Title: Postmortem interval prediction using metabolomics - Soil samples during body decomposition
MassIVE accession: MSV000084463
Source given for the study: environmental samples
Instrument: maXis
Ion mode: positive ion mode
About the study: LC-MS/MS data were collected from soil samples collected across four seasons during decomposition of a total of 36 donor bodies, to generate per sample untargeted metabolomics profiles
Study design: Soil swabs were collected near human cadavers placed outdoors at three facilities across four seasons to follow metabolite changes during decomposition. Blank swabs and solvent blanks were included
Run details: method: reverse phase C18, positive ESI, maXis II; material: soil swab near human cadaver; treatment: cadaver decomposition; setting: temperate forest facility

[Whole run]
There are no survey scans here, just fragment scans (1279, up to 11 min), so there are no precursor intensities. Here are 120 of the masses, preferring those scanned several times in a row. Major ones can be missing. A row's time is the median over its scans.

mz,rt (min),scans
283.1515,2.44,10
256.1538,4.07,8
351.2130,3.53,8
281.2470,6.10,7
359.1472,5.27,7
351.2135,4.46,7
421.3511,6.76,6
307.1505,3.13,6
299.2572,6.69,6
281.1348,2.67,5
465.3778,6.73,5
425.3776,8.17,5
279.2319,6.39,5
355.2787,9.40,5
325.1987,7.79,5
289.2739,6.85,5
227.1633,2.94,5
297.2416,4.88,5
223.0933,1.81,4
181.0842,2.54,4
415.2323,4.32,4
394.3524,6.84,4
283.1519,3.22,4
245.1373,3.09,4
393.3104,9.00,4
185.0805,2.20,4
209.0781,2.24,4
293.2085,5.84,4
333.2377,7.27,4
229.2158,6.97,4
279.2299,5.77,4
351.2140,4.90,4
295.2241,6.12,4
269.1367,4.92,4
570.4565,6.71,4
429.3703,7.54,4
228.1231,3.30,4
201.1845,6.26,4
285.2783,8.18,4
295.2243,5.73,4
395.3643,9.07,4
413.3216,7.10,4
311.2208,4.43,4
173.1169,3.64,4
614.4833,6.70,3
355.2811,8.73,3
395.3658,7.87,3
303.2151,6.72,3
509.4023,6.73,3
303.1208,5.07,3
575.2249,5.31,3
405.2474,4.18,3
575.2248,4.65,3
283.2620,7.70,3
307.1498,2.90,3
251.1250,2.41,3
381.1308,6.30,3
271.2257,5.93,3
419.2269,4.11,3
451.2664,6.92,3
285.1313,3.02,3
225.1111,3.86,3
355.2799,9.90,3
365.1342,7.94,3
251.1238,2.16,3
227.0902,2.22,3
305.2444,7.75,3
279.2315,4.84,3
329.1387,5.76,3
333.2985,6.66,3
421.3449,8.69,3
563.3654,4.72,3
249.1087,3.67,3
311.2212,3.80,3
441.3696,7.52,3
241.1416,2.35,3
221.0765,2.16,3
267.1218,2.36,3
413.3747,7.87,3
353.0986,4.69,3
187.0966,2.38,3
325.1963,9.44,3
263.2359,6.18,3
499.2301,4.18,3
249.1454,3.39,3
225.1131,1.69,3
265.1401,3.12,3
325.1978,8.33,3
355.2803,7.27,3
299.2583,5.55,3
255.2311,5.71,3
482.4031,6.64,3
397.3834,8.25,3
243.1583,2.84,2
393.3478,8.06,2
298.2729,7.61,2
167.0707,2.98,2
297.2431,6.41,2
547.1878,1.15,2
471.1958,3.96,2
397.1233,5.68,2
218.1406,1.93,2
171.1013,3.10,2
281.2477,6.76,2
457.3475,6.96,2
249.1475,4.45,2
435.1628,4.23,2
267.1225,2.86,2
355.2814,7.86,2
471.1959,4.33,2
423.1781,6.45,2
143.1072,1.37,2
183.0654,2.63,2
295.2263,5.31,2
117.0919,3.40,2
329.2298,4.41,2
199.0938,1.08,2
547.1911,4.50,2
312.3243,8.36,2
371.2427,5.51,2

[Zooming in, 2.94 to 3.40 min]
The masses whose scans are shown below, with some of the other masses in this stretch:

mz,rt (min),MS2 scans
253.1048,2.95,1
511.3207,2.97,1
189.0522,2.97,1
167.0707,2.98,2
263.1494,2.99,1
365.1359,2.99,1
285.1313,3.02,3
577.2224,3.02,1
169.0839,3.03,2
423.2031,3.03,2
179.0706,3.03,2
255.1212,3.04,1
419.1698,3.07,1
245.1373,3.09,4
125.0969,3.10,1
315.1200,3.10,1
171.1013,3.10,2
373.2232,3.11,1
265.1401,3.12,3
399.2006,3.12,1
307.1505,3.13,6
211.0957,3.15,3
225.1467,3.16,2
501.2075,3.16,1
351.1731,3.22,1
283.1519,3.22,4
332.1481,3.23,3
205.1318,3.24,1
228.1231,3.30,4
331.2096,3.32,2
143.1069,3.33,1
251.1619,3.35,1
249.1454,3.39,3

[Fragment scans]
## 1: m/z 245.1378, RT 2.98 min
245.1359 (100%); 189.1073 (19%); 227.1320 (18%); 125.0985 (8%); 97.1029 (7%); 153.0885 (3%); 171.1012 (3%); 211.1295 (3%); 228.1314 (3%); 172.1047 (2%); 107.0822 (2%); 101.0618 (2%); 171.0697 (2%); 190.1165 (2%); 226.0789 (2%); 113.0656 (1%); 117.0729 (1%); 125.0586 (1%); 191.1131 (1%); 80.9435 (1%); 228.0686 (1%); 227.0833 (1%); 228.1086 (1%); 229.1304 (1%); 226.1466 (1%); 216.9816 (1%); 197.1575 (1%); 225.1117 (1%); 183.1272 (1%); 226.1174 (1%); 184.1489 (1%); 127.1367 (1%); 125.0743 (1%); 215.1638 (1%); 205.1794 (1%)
Ion formula probably C12H21O5+. A better scan would help confirm this.

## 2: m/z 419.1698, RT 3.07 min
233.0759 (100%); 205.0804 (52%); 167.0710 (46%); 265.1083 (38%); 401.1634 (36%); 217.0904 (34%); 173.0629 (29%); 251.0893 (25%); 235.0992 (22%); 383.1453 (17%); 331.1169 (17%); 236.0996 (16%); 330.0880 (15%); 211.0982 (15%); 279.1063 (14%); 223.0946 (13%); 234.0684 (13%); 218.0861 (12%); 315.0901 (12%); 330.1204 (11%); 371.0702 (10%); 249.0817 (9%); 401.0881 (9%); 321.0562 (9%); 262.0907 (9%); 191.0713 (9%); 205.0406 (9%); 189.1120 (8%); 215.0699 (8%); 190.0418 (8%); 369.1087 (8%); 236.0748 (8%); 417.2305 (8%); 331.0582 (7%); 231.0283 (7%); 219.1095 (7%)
Ion formula probably C22H27O8+.

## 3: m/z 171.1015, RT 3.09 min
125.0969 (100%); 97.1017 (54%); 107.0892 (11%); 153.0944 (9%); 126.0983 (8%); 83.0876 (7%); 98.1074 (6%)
Likely formula C9H14O3 ([M+H]+, ion C9H15O3+). A better scan would help confirm this. Estimated probability 0.76.
Fragment ions:
- 125.0969: C8H13O+ loss of CH2O2
- 97.1017: C7H13+ loss of C2H2O3

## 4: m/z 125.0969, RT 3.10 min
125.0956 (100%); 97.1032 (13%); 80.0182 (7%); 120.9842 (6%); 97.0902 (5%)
The ion is C8H13O+. A better scan would help confirm this.

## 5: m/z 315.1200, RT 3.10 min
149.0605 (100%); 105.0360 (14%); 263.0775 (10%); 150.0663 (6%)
Likely Diethylene glycol dibenzoate, O=C(OCCOCCOC(=O)c1ccccc1)c1ccccc1 (C18H18O5, [M+H]+). A better scan would help confirm this. Estimated probability 0.82.
Fragment ions:
- 149.0605: C9H9O2+ (piece *CCOC(=O)c1ccccc1)
Possible structures for C18H18O5 [M+H]+ (probability):
- Diethylene glycol dibenzoate, O=C(OCCOCCOC(=O)c1ccccc1)c1ccccc1: 0.82
- something else: 0.18

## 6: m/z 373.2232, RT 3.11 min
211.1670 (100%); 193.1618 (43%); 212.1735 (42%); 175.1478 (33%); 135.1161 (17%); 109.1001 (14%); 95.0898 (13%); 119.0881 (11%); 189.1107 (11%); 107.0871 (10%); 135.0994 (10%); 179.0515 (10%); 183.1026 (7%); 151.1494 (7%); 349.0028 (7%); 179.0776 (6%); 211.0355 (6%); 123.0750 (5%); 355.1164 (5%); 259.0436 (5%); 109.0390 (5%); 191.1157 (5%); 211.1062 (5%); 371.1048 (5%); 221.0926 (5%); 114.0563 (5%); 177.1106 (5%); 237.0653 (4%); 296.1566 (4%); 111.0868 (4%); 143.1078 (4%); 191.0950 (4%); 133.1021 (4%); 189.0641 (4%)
Likely formula C19H32O7 ([M+H]+, ion C19H33O7+). A better scan would help confirm this. Estimated probability 0.86.
Fragment ions:
- 211.1670: C13H23O2+
- 189.1107: C9H17O4+
- 183.1026: C10H15O3+
- 177.1106: C8H17O4+
- 175.1478: C13H19+
- 151.1494: C11H19+
- 143.1078: C8H15O2+
- 135.1161: C10H15+
- 133.1021: C10H13+
- 109.1001: C8H13+
- 107.0871: C8H11+
Possible structures for C19H32O7 [M+H]+ (probability):
- Megastigm-5-en-4-one 9-glucoside, CC1=C(CCC(C)OC2OC(CO)C(O)C(O)C2O)C(C)(C)CCC1=O: 0.17
- CC1=CC(=O)CC(C)(C)C1CCC(C)OC1OC(CO)C(O)C(O)C1O: 0.03
- something else: 0.80

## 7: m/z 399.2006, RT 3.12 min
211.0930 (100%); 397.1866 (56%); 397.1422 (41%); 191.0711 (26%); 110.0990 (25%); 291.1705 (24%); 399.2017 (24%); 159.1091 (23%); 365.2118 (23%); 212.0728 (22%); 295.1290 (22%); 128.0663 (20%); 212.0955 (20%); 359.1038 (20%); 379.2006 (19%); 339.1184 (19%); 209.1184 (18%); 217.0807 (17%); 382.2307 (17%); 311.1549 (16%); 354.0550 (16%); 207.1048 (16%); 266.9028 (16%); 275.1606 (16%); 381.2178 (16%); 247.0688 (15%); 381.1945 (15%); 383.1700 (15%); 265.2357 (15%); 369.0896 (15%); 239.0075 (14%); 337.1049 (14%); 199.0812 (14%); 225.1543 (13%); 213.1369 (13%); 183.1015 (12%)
Ion formula probably C18H32NaO8+. This ion alone may not settle the call.

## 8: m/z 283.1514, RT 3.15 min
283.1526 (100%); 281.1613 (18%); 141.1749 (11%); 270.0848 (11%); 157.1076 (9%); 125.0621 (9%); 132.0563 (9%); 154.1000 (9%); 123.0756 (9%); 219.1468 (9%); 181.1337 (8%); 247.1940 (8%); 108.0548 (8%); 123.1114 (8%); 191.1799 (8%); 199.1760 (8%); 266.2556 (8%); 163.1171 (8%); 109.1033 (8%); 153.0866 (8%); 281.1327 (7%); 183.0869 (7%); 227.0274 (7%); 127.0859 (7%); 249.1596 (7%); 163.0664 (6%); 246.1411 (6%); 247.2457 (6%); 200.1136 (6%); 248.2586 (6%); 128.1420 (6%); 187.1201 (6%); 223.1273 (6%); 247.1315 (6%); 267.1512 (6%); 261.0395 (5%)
Precursor loses 2 H2O to 247.1315. By mass alone: 128.1420 C8H18N+.

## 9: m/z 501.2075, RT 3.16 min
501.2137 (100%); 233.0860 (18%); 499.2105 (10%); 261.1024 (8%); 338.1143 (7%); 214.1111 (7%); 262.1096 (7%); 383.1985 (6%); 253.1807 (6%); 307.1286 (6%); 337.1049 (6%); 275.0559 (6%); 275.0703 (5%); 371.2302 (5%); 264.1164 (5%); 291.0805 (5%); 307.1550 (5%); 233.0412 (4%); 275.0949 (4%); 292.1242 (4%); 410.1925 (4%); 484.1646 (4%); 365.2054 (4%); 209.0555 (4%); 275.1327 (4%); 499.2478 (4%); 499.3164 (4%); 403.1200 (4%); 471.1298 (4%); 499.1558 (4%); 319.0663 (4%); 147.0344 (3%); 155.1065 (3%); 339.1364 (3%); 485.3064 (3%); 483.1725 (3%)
The ion is C25H34NaO9+. This ion alone may not settle the call.

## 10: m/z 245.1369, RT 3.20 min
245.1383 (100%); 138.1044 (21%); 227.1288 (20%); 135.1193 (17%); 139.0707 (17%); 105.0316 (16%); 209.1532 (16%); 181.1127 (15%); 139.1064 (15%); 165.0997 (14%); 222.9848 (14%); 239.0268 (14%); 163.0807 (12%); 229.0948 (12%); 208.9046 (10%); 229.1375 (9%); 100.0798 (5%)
Ion formula probably C12H21O5+. A better scan would help confirm this.

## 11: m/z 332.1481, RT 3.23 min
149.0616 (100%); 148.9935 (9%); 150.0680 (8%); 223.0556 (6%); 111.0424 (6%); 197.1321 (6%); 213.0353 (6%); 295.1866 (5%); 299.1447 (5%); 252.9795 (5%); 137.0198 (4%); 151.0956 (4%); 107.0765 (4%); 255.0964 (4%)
The ion is C18H22NO5+. A better scan would help confirm this. Much of the strong signal is not assigned to this ion.

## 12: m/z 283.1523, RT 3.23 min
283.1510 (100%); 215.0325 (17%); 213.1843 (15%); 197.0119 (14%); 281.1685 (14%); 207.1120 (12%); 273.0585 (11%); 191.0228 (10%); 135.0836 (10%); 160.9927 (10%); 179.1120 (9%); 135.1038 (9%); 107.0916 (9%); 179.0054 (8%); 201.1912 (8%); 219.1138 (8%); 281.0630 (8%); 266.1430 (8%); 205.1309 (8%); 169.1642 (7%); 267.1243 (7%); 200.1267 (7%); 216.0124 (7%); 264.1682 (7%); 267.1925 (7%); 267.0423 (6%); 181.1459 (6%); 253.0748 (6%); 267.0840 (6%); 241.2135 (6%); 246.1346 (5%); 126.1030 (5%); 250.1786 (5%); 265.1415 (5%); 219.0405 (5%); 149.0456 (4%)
Precursor loses H2O to 265.1415.

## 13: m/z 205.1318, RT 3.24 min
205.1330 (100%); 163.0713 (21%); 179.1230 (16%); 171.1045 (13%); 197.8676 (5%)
Ion formula probably C10H18N2NaO+. A better scan would help confirm this.

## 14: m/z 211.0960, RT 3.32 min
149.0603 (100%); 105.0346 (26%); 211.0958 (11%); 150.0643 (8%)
Likely 2-(2-Hydroxyethoxy)ethyl benzoate, O=C(OCCOCCO)c1ccccc1 (C11H14O4, [M+H]+). Estimated probability 0.76.
Fragment ions:
- 211.0958: precursor
- 149.0603: C9H9O2+ (piece *CCOC(=O)c1ccccc1)
- 105.0346: C7H5O+ benzoyl
Possible structures for C11H14O4 [M+H]+ (probability):
- 2-(2-Hydroxyethoxy)ethyl benzoate, O=C(OCCOCCO)c1ccccc1: 0.76
- something else: 0.24

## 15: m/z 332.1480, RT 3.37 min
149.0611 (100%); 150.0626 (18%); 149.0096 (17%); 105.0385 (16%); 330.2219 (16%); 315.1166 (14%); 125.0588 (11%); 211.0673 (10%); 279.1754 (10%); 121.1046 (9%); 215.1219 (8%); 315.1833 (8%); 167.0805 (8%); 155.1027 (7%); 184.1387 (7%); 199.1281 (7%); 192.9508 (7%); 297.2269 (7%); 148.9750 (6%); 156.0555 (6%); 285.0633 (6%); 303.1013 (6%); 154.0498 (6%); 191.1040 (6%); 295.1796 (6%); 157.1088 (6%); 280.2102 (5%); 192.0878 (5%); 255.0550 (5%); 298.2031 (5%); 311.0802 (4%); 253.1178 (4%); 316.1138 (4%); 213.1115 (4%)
Ion formula probably C18H22NO5+. Estimated probability 0.60.
Fragment ions:
- 213.1115: C11H17O4+
- 192.0878: C7H14NO5+
- 154.0498: C7H8NO3+
- 149.0611: C9H9O2+
- 125.0588: C7H9O2+

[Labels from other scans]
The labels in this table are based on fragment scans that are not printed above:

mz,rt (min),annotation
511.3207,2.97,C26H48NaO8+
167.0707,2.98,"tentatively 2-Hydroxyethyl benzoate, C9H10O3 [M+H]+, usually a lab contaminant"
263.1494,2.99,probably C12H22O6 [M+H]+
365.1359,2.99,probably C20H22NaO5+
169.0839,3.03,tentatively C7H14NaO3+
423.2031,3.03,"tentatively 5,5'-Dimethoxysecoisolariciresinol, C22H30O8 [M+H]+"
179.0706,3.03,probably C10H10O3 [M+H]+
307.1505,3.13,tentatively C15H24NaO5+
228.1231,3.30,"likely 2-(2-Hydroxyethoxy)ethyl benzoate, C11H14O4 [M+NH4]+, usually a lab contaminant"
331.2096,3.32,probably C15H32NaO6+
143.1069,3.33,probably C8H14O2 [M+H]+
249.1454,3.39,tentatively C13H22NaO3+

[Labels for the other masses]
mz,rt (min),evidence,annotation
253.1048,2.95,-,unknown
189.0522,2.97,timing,"probably [M+Na]+ of the molecule that gives 167.0707 (tentatively 2-Hydroxyethyl benzoate), usually a lab contaminant"
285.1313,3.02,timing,probably [M+Na]+ of the molecule that gives 263.1494 (C12H22O6)
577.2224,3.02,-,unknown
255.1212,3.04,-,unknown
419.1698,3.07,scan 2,tentatively C22H27O8+
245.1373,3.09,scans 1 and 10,tentatively C12H21O5+
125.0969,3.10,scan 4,probably C8H13O+
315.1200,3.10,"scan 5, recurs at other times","likely Diethylene glycol dibenzoate, C18H18O5 [M+H]+, usually a lab contaminant (perhaps background, or a peak's tail)"
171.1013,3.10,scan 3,probably C9H14O3 [M+H]+
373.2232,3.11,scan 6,probably C19H32O7 [M+H]+
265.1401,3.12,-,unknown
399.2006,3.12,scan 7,tentatively C18H32NaO8+
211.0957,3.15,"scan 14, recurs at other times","likely 2-(2-Hydroxyethoxy)ethyl benzoate, C11H14O4 [M+H]+, usually a lab contaminant (perhaps background, or a peak's tail)"
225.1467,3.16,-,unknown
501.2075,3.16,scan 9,probably C25H34NaO9+
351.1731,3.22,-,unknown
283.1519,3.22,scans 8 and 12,unknown
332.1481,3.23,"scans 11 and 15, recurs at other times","probably C18H22NO5+ (the spectrum may be mixed) (perhaps background, or a peak's tail)"
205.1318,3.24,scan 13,tentatively C10H18N2NaO+
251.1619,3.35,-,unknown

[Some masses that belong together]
- At 2.98 min, 2 masses probably come from one molecule, tentatively 2-Hydroxyethyl benzoate (C9H10O3), usually a lab contaminant: 167.0707 [M+H]+ and 189.0522 [M+Na]+.
- At 2.99 min, 2 masses probably come from one molecule, C12H22O6: 263.1494 [M+H]+ and 285.1313 [M+Na]+.